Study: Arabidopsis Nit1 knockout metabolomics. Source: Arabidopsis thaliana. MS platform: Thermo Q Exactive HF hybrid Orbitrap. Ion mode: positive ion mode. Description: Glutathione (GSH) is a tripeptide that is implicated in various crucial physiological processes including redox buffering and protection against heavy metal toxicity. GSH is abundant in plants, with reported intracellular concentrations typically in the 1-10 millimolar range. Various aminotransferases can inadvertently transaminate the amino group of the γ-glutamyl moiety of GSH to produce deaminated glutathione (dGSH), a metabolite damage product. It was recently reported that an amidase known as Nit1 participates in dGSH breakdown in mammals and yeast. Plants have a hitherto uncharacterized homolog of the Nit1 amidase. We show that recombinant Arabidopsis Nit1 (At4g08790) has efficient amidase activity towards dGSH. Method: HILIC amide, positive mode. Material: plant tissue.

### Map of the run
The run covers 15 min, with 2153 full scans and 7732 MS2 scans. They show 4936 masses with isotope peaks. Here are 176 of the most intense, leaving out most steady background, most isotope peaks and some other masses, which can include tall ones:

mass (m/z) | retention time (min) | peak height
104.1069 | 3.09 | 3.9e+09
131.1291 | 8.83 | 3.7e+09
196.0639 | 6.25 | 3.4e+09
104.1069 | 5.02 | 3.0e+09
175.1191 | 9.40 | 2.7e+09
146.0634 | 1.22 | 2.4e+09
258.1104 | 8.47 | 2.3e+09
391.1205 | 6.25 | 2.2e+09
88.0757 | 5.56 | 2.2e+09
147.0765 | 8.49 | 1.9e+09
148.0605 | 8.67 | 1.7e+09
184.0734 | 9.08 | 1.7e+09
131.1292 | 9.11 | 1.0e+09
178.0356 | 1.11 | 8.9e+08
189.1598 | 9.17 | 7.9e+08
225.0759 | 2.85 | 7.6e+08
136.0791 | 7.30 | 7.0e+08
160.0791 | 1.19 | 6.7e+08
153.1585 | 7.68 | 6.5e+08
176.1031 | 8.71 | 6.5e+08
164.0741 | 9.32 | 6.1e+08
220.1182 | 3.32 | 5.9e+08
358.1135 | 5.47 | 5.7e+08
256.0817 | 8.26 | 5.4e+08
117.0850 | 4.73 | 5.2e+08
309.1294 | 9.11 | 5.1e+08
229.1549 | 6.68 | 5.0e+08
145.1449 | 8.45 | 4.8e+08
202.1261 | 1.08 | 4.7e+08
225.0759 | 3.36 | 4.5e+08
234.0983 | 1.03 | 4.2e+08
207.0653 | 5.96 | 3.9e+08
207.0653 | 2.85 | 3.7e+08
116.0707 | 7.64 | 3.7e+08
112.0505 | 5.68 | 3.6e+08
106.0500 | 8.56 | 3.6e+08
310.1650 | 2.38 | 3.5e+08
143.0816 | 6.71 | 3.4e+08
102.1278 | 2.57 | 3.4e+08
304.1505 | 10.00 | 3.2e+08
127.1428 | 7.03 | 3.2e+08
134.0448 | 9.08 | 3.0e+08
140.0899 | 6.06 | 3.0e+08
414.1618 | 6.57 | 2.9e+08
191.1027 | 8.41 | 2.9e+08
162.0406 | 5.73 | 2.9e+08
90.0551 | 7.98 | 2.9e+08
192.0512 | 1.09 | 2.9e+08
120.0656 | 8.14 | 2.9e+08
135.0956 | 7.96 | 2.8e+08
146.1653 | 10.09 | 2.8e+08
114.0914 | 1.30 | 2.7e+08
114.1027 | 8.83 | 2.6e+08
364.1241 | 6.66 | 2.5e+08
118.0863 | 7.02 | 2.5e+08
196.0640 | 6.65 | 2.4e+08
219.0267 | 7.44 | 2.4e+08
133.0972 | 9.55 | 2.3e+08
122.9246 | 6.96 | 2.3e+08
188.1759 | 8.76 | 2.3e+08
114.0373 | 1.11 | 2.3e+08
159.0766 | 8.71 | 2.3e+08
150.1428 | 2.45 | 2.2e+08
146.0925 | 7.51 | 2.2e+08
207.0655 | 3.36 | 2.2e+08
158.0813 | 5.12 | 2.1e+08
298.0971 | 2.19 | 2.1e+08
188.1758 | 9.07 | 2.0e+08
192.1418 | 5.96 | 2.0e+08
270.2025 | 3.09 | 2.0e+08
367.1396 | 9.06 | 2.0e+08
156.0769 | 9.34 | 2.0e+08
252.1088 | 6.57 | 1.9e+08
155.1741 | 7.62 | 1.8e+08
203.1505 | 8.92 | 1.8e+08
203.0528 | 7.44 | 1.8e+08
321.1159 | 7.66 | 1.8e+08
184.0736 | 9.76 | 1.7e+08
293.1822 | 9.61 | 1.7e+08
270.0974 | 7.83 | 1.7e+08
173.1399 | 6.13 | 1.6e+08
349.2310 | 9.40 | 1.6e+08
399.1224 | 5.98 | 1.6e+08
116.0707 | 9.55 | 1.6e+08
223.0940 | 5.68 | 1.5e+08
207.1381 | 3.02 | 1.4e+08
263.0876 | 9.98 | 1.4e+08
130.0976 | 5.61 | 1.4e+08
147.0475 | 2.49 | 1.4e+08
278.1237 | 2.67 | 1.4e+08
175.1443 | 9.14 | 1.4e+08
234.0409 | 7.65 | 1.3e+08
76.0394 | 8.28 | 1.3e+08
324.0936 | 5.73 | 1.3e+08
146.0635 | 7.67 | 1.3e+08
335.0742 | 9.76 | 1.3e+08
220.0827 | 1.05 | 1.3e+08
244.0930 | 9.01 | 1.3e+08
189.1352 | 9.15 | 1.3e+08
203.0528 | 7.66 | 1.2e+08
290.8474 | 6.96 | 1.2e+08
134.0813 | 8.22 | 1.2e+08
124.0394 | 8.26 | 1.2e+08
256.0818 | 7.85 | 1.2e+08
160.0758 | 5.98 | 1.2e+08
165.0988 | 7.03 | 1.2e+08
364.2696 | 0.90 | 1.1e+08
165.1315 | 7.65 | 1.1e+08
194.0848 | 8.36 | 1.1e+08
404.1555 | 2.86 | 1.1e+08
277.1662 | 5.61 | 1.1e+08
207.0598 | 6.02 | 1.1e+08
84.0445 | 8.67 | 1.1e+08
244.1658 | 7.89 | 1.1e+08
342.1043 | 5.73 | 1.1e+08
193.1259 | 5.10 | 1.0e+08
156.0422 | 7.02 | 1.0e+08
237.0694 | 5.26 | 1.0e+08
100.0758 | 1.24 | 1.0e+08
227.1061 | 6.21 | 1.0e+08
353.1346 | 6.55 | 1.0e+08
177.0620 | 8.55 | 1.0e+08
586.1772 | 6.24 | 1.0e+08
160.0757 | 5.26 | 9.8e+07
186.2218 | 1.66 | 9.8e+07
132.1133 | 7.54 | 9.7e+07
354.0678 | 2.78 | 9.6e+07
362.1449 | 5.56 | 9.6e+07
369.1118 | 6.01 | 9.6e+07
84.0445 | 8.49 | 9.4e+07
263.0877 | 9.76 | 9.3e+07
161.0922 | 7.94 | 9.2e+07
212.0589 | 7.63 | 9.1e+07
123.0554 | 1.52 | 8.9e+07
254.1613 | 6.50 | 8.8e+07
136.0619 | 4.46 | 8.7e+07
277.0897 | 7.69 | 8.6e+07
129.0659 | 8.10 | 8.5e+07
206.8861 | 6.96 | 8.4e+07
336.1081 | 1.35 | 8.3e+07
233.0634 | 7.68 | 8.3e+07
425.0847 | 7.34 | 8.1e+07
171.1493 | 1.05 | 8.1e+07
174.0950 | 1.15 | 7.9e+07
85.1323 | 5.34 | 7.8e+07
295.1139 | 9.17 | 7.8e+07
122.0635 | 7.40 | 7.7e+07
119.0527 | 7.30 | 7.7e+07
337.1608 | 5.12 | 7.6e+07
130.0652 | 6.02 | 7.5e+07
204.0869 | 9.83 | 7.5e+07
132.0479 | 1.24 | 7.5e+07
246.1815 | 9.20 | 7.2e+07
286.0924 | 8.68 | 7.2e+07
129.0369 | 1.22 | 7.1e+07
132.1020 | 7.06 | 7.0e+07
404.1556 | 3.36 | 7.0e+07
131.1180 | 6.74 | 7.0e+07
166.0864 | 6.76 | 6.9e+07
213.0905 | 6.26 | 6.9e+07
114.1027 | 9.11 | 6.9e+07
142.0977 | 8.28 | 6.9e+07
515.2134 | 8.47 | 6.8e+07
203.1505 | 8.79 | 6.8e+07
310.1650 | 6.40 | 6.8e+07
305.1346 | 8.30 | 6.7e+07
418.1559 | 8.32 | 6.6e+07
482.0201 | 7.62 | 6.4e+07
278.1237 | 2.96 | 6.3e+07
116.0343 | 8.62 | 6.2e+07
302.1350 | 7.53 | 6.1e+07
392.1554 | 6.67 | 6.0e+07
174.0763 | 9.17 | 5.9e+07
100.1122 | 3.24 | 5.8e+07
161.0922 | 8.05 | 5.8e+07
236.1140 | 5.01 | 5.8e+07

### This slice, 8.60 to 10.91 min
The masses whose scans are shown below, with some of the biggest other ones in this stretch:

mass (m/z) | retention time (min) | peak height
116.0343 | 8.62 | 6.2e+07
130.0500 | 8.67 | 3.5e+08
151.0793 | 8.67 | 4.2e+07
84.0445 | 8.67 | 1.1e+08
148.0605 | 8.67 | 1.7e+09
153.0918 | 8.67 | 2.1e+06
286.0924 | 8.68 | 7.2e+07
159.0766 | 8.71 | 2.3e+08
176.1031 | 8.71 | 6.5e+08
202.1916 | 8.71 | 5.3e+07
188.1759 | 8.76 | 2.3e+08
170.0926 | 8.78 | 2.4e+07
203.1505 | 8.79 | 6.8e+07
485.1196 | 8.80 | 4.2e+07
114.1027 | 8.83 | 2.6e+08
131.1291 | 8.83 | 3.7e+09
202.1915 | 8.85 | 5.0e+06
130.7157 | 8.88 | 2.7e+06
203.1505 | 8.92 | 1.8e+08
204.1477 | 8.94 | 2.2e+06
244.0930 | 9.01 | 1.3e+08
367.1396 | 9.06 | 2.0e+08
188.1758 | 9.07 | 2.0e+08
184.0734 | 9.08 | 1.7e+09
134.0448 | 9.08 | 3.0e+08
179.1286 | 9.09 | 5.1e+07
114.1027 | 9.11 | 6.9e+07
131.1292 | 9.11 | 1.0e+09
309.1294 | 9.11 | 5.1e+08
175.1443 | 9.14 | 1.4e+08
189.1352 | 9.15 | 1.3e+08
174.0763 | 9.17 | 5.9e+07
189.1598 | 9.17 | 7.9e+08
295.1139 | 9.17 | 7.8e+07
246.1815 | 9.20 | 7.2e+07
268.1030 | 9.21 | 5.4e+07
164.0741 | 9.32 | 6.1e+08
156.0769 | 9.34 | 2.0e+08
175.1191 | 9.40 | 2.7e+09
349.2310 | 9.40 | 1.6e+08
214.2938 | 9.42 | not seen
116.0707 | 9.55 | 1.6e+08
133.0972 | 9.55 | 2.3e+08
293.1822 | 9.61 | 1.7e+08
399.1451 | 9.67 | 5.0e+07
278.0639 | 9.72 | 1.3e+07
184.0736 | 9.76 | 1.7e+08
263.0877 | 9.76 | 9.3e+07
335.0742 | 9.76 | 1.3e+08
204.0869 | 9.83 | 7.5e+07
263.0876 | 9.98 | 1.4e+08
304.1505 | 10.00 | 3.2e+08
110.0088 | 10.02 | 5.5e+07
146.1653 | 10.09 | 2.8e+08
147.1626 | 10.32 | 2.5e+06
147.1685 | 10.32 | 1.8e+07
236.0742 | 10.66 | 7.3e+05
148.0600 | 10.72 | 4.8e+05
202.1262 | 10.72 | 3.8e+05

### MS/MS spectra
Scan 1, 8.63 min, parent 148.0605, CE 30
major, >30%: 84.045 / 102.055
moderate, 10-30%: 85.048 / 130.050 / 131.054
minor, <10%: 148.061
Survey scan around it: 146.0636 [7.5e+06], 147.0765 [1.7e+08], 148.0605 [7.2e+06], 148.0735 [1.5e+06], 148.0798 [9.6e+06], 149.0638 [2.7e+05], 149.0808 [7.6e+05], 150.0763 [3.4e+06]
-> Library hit: glutamic acid; C5H9NO4; [M+H]+; NC(CCC(=O)O)C(=O)O. Isomers are not excluded.
Peak assignments:
84.045 C4H6NO+ (loss of CH2O2 + H2O)
102.055 C4H8NO2+ (loss of CH2O2)
130.050 C5H8NO3+ (loss of H2O)
148.061 precursor

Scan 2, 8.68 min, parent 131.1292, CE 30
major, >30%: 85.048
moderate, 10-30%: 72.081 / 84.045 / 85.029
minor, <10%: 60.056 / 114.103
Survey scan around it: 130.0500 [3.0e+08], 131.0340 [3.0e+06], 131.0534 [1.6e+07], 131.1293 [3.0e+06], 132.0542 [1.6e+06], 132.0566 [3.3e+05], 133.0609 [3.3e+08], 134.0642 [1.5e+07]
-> The ion is C5H15N4+. Much of the strong signal is not assigned to this ion. The spectrum may be mixed.

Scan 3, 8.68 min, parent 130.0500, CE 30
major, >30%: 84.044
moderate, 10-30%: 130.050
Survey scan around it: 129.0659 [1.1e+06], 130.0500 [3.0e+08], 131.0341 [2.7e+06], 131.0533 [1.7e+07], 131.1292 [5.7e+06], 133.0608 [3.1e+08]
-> Comes out with scan 1, and together they fit one molecule, C5H9NO4, as [M+H]+ there and [M+H-H2O]+ here. The ion is then C5H8NO3+.
Possible structures for C5H7NO3 [M+H]+ (probability):
Pyroglutamic acid, O=C1CCC(C(=O)O)N1 15%
2-methylidene-1,3-oxazolidine-4-carboxylic acid, C=C1NC(C(=O)O)CO1 5%
not listed 80%
Peak assignments:
84.044 C4H6NO+ (loss of CH2O2)
130.050 precursor

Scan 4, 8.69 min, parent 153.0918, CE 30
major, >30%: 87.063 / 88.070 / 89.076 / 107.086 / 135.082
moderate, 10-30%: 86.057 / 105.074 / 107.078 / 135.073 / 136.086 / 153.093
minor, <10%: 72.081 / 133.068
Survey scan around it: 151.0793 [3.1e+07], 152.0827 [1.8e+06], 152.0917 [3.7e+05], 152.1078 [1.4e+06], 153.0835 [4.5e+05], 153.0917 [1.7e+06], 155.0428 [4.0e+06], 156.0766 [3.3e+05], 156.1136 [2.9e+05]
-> Losses from the precursor: H2O to 135.082, CH2O2 to 107.086, CH2O2 + H2O to 89.076. Low-mass fragments fit 72.081 C4H10N+. Formula: undetermined. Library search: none.

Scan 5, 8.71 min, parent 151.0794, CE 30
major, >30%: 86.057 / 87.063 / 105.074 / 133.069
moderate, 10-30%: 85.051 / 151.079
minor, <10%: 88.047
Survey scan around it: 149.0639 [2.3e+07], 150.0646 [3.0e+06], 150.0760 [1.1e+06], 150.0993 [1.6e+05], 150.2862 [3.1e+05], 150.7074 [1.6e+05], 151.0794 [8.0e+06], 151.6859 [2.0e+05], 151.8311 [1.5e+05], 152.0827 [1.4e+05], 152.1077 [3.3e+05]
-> Losses from the precursor: H2O to 133.069, CH2O2 to 105.074, CH2O2 + H2O to 87.063. Formula: undetermined. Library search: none.

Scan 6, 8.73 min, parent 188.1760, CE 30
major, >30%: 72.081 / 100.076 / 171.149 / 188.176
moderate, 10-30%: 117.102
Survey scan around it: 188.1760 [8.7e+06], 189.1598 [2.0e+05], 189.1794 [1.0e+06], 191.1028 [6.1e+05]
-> [M+H]+ of C9H21N3O; best candidate, uncertain: N1-Acetylspermidine, CC(=O)NCCCNCCCCN. Likely class: Carboximidic acids and derivatives.
Possible structures for C9H21N3O [M+H]+ (probability):
N1-Acetylspermidine, CC(=O)NCCCNCCCCN 52%
N8-Acetylspermidine, CC(=O)NCCCCNCCCN 6%
not listed 42%
Peak assignments:
72.081 C4H10N+ (loss of C5H12N2O)
100.076 C5H10NO+ (loss of C4H12N2)
117.102 C5H13N2O+ (loss of C4H9N)
171.149 C9H19N2O+ (loss of NH3)
188.176 precursor

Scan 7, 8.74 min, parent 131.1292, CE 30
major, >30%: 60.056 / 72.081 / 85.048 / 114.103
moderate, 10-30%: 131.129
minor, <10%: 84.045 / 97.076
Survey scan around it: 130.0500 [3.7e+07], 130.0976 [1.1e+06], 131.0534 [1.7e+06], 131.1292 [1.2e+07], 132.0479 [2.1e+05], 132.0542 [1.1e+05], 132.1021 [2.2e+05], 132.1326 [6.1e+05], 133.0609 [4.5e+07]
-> [M+H]+ of C5H14N4; probably Agmatine, N=C(N)NCCCCN or a near isomer.
Possible structures for C5H14N4 [M+H]+ (probability):
Agmatine, N=C(N)NCCCCN 45%
not listed 55%
Peak assignments:
72.081 C4H10N+ (loss of CH5N3)
114.103 C5H12N3+ (loss of NH3)
131.129 precursor

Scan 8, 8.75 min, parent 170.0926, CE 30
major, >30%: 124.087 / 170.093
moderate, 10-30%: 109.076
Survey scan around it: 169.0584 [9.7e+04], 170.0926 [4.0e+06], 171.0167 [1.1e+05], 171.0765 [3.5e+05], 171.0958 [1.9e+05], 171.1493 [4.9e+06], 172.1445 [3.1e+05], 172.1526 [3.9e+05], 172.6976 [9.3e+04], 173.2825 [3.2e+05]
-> Likely 1-Methyl-L-histidine, Cn1cnc(CC(N)C(=O)O)c1 (C7H11N3O2, [M+H]+).
Possible structures for C7H11N3O2 [M+H]+ (probability):
1-Methyl-L-histidine, Cn1cnc(CC(N)C(=O)O)c1 79%
3-methylhistidine, Cn1cncc1CC(N)C(=O)O 4%
not listed 17%
Peak assignments:
109.076 C6H9N2+ (loss of CH3NO2)
124.087 C6H10N3+ (loss of CH2O2)
170.093 precursor

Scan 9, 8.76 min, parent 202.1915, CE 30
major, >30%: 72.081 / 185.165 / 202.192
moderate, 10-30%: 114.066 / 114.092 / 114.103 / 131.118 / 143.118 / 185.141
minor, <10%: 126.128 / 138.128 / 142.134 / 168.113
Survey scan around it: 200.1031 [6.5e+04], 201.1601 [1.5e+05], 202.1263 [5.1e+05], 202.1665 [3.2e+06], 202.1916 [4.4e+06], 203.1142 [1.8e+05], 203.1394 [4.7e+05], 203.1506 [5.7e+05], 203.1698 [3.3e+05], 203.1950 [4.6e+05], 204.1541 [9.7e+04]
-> Likely N-[4-(4-aminobutylamino)butyl]acetamide, CC(=O)NCCCCNCCCCN (C10H23N3O, [M+H]+). Likely class: Carboximidic acids and derivatives.
Possible structures for C10H23N3O [M+H]+ (probability):
N-[4-(4-aminobutylamino)butyl]acetamide, CC(=O)NCCCCNCCCCN 72%
not listed 28%
Peak assignments:
72.081 C4H10N+ (piece *CCCCN)
114.092 C6H12NO+ (piece *CCCCNC(C)=O)
114.103 C5H12N3+ (loss of C5H12O)
126.128 C8H16N+ (loss of C2H8N2O)
131.118 C6H15N2O+ (piece *NCCCCNC(C)=O)
138.128 C9H16N+
142.134 C7H16N3+ (loss of C3H8O)
143.118 C7H15N2O+ (piece *CNCCCCNC(C)=O)
185.165 C10H21N2O+ (loss of NH3)
202.192 precursor

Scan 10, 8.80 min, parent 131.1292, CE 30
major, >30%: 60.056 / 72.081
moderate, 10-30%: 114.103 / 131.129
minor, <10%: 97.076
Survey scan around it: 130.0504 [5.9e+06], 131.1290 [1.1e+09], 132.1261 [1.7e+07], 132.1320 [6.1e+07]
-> [M+H]+ of C5H14N4; best candidate, uncertain: Agmatine, N=C(N)NCCCCN.
Possible structures for C5H14N4 [M+H]+ (probability):
Agmatine, N=C(N)NCCCCN 58%
not listed 42%
Peak assignments:
72.081 C4H10N+ (loss of CH5N3)
114.103 C5H12N3+ (loss of NH3)
131.129 precursor

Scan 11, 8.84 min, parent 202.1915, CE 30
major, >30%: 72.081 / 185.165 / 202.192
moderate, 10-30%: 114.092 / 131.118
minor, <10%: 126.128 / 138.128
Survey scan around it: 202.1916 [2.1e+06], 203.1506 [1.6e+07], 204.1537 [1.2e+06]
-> Likely N-[4-(4-aminobutylamino)butyl]acetamide, CC(=O)NCCCCNCCCCN (C10H23N3O, [M+H]+).
Possible structures for C10H23N3O [M+H]+ (probability):
N-[4-(4-aminobutylamino)butyl]acetamide, CC(=O)NCCCCNCCCCN 74%
not listed 26%
Peak assignments:
72.081 C4H10N+ (piece *CCCCN)
114.092 C6H12NO+ (piece *CCCCNC(C)=O)
126.128 C8H16N+ (loss of C2H8N2O)
131.118 C6H15N2O+ (piece *NCCCCNC(C)=O)
138.128 C9H16N+
185.165 C10H21N2O+ (loss of NH3)
202.192 precursor

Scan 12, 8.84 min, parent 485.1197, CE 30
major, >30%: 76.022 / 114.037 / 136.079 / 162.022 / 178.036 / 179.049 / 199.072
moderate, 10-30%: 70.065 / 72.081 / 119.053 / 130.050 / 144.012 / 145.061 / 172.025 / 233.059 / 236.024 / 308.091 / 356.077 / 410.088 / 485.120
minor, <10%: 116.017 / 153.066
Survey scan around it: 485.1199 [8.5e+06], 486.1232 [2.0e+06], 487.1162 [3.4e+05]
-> [M+H]+ of C16H28N4O7S3; a weak lead is Sulforaphane-glutathione, C[S+]([O-])CCCCN=C(S)SCC(NC(=O)CCC(N)C(=O)O)C(=O)NCC(=O)O or something close to it. Likely class: Carboxylic acids and derivatives.
Peak assignments:
70.065 C4H8N+
72.081 C4H10N+
76.022 C2H6NS+
114.037 C5H8NS+
116.017 C4H6NOS+
119.053 C5H11OS+
130.050 C5H8NO3+
136.079 C5H14NOS+
144.012 C5H6NO2S+
145.061 C5H9N2O3+
153.066 C7H9N2O2+
162.022 C5H8NO3S+
199.072 C8H11N2O4+
356.077 C11H22N3O4S3+ (loss of C5H7NO3)
410.088 C14H24N3O5S3+ (loss of C2H5NO2)
485.120 precursor

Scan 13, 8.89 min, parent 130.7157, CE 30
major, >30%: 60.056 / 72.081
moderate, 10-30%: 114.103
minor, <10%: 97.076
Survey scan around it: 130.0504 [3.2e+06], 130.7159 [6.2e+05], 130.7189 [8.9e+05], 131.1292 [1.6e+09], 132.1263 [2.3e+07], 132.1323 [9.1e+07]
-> Formula: undetermined. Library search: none. The spectrum may be mixed.

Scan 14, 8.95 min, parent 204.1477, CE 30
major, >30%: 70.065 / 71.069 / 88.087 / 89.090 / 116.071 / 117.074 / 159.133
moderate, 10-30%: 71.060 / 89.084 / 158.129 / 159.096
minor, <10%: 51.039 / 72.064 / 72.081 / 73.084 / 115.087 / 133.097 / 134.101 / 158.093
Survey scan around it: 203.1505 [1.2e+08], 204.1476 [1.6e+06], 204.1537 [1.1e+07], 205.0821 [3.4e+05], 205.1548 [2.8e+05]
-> Low-mass fragments fit 158.093 C6H12N3O2+, 133.097 C5H13N2O2+, 115.087 C5H11N2O+, 88.087 C3H10N3+, 72.081 C4H10N+, 71.060 C3H7N2+, 70.065 C4H8N+. Possible markers: 70.065 (proline immonium). Formula: undetermined. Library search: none. The spectrum may be mixed.

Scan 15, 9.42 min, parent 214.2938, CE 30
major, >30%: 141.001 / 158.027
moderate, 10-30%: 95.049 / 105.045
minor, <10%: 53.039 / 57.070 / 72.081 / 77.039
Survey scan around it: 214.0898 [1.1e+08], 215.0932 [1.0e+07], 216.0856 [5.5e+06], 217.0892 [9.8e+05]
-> Formula: undetermined. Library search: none.

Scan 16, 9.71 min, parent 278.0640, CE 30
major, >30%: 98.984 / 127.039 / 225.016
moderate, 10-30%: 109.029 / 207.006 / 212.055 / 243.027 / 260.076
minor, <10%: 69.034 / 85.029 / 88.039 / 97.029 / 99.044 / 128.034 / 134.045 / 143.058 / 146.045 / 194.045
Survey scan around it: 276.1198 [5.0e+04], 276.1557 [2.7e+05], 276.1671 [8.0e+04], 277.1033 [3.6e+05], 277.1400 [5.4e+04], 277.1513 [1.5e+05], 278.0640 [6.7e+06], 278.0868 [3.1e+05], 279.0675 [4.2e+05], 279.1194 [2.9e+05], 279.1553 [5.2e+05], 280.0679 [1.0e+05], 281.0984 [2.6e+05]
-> [M+NH4]+ of C6H13O9P; a weak lead is Glucose 6-phosphate, O=P(O)(O)OCC1OC(O)C(O)C(O)C1O or something close to it. Likely class: Organooxygen compounds.
Peak assignments:
69.034 C4H5O+
85.029 C4H5O2+
97.029 C5H5O2+
98.984 H4O4P+ (loss of C6H13NO5)
99.044 C5H7O2+
109.029 C6H5O2+
127.039 C6H7O3+
207.006 C6H8O6P+
225.016 C6H10O7P+ (loss of 2 H2O + NH3)
243.027 C6H12O8P+ (loss of H2O + NH3)

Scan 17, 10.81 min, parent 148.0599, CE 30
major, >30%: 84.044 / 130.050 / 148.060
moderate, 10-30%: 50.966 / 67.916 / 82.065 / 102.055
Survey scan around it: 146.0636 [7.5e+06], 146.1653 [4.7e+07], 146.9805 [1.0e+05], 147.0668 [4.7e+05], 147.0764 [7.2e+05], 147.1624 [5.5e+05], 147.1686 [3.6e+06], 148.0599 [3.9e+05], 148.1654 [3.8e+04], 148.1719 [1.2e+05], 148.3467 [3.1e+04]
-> Likely glutamic acid, NC(CCC(=O)O)C(=O)O (C5H9NO4, [M+H]+). Likely class: Carboxylic acids and derivatives.
Possible structures for C5H9NO4 [M+H]+ (probability):
glutamic acid, NC(CCC(=O)O)C(=O)O 90%
not listed 10%
Peak assignments:
84.044 C4H6NO+ (loss of CH2O2 + H2O)
102.055 C4H8NO2+ (loss of CH2O2)
130.050 C5H8NO3+ (loss of H2O)
148.060 precursor

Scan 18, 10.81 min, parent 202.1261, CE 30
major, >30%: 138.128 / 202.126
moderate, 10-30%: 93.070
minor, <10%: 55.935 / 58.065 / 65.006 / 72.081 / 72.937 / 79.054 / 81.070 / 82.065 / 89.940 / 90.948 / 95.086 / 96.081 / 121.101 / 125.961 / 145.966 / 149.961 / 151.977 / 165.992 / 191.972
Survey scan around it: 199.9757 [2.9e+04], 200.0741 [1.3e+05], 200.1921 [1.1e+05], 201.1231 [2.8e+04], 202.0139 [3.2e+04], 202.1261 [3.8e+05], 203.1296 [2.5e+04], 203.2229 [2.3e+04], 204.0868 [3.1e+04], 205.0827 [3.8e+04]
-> Likely 9-methanesulfinylnonanenitrile, C[S+]([O-])CCCCCCCCC#N (C10H19NOS, [M+H]+).
Possible structures for C10H19NOS [M+H]+ (probability):
9-methanesulfinylnonanenitrile, C[S+]([O-])CCCCCCCCC#N 81%
not listed 19%
Peak assignments:
58.065 C3H8N+ (loss of C7H12OS)
65.006 CH5OS+ (loss of C9H15N)
72.081 C4H10N+ (loss of C6H10OS)
79.054 C6H7+
81.070 C6H9+ (loss of C4H11NOS)
82.065 C5H8N+ (piece *CCCCC#N)
93.070 C7H9+
95.086 C7H11+ (loss of C3H9NOS)
96.081 C6H10N+ (piece *CCCCCC#N)
121.101 C9H13+
138.128 C9H16N+ (piece *CCCCCCCCC#N)
202.126 precursor

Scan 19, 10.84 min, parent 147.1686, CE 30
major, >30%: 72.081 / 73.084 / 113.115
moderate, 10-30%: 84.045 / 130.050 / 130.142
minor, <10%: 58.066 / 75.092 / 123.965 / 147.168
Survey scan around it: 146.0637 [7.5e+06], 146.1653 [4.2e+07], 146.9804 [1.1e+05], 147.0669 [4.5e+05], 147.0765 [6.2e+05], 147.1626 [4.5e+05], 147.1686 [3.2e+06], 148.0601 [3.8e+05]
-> The ion is C7H20N3+. The selected precursor is its M+1 isotope peak.

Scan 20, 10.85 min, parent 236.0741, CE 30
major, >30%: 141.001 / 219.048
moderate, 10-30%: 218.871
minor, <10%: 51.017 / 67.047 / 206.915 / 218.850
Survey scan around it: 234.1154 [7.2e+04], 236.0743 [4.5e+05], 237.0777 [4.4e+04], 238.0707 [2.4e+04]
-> Tentative composition C12H14NO2S+.
Peak assignments:
141.001 C6H5O2S+ (loss of C6H9N)
219.048 C12H11O2S+ (loss of NH3)

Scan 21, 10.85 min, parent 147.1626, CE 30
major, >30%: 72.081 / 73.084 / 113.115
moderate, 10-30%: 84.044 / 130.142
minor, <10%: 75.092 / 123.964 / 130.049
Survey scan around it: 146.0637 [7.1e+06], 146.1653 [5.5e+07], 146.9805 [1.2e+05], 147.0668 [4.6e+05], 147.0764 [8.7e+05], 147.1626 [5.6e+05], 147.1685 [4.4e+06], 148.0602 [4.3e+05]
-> Formula: undetermined. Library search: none. The spectrum may be mixed.

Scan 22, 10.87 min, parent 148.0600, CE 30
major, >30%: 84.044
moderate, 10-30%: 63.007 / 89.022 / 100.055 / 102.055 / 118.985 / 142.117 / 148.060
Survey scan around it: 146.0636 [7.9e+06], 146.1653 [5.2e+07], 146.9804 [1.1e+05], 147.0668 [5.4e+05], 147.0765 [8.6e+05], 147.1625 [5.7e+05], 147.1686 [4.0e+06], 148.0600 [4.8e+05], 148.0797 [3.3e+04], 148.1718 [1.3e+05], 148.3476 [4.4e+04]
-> Likely glutamic acid, NC(CCC(=O)O)C(=O)O (C5H9NO4, [M+H]+). A better scan would help confirm this.
Possible structures for C5H9NO4 [M+H]+ (probability):
glutamic acid, NC(CCC(=O)O)C(=O)O 83%
not listed 17%
Peak assignments:
63.007 CH3O3+ (loss of C4H7NO)
84.044 C4H6NO+ (loss of CH2O2 + H2O)
102.055 C4H8NO2+ (loss of CH2O2)
148.060 precursor

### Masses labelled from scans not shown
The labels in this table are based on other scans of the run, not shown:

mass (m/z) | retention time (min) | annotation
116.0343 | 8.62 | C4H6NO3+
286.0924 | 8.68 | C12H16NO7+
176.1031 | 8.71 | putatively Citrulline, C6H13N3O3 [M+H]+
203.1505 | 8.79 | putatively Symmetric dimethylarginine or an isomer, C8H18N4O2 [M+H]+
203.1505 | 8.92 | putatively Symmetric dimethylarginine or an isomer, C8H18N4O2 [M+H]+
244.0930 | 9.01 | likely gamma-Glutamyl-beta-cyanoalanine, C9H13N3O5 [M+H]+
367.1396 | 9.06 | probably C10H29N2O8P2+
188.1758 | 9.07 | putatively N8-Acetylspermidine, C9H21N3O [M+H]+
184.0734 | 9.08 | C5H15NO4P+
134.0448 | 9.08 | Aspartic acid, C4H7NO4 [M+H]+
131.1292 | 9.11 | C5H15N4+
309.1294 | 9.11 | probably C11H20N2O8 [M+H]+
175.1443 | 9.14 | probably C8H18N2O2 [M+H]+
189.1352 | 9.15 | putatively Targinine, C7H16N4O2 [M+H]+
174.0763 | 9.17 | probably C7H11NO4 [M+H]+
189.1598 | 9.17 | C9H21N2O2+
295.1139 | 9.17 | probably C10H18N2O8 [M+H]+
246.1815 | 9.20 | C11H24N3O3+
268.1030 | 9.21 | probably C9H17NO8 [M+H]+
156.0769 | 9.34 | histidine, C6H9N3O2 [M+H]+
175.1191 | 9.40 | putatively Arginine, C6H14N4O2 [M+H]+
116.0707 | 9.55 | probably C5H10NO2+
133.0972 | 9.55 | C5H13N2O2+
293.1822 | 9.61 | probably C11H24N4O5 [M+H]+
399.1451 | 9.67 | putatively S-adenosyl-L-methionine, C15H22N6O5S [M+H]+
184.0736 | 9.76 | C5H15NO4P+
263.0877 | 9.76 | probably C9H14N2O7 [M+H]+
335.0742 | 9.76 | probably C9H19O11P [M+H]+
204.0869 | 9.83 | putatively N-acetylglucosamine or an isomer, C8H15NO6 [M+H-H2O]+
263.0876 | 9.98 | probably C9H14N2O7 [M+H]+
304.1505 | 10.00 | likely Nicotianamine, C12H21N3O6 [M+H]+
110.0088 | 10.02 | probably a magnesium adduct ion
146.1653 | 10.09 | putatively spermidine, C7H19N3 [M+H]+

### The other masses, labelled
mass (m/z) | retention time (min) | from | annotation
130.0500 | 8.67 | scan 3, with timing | probably [M+H-H2O]+ of the molecule that gives 148.0605 (putatively glutamic acid)
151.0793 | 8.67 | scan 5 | not assigned
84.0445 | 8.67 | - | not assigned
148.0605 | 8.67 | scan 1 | putatively glutamic acid, C5H9NO4 [M+H]+
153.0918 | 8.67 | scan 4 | not assigned
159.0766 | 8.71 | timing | probably [M+H-NH3]+ of the molecule that gives 176.1031 (putatively Citrulline)
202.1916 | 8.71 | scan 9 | likely N-[4-(4-aminobutylamino)butyl]acetamide, C10H23N3O [M+H]+
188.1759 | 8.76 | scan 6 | tentatively N1-Acetylspermidine, C9H21N3O [M+H]+
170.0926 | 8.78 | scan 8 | likely 1-Methyl-L-histidine, C7H11N3O2 [M+H]+
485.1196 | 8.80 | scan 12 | tentatively Sulforaphane-glutathione or an isomer, C16H28N4O7S3 [M+H]+
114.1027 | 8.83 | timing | probably [M+H-NH3]+ of the molecule that gives 131.1291 (likely Agmatine or an isomer)
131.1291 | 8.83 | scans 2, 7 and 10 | likely Agmatine or an isomer, C5H14N4 [M+H]+
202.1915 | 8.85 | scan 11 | likely N-[4-(4-aminobutylamino)butyl]acetamide, C10H23N3O [M+H]+
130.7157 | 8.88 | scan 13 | not assigned
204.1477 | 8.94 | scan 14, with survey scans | probably an isotope peak of 203.1505
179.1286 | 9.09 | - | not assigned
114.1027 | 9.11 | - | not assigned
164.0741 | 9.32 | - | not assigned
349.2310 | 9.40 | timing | probably [2M+H]+ of the molecule that gives 175.1191 (putatively Arginine)
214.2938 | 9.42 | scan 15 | not assigned
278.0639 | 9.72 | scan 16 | tentatively Glucose 6-phosphate or an isomer, C6H13O9P [M+NH4]+
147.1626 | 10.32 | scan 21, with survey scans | probably an isotope peak of 146.1653
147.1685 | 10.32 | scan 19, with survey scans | probably an isotope peak of 146.1653
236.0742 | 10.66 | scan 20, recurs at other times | tentatively C12H14NO2S+ (perhaps background, or a peak's tail)
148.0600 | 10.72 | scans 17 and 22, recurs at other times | likely glutamic acid, C5H9NO4 [M+H]+ (perhaps background, or a peak's tail)
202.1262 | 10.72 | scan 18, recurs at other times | likely 9-methanesulfinylnonanenitrile, C10H19NOS [M+H]+ (perhaps background, or a peak's tail)

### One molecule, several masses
- At 8.67 min, 2 masses probably come from one molecule, putatively glutamic acid (C5H9NO4): 148.0605 [M+H]+ and 130.0500 [M+H-H2O]+.
- At 8.71 min, 2 masses probably come from one molecule, putatively Citrulline (C6H13N3O3): 176.1031 [M+H]+ and 159.0766 [M+H-NH3]+.
- At 8.83 min, 2 masses probably come from one molecule, likely Agmatine or an isomer (C5H14N4): 131.1291 [M+H]+ and 114.1027 [M+H-NH3]+.
- At 9.40 min, 2 masses probably come from one molecule, putatively Arginine (C6H14N4O2): 175.1191 [M+H]+ and 349.2310 [2M+H]+.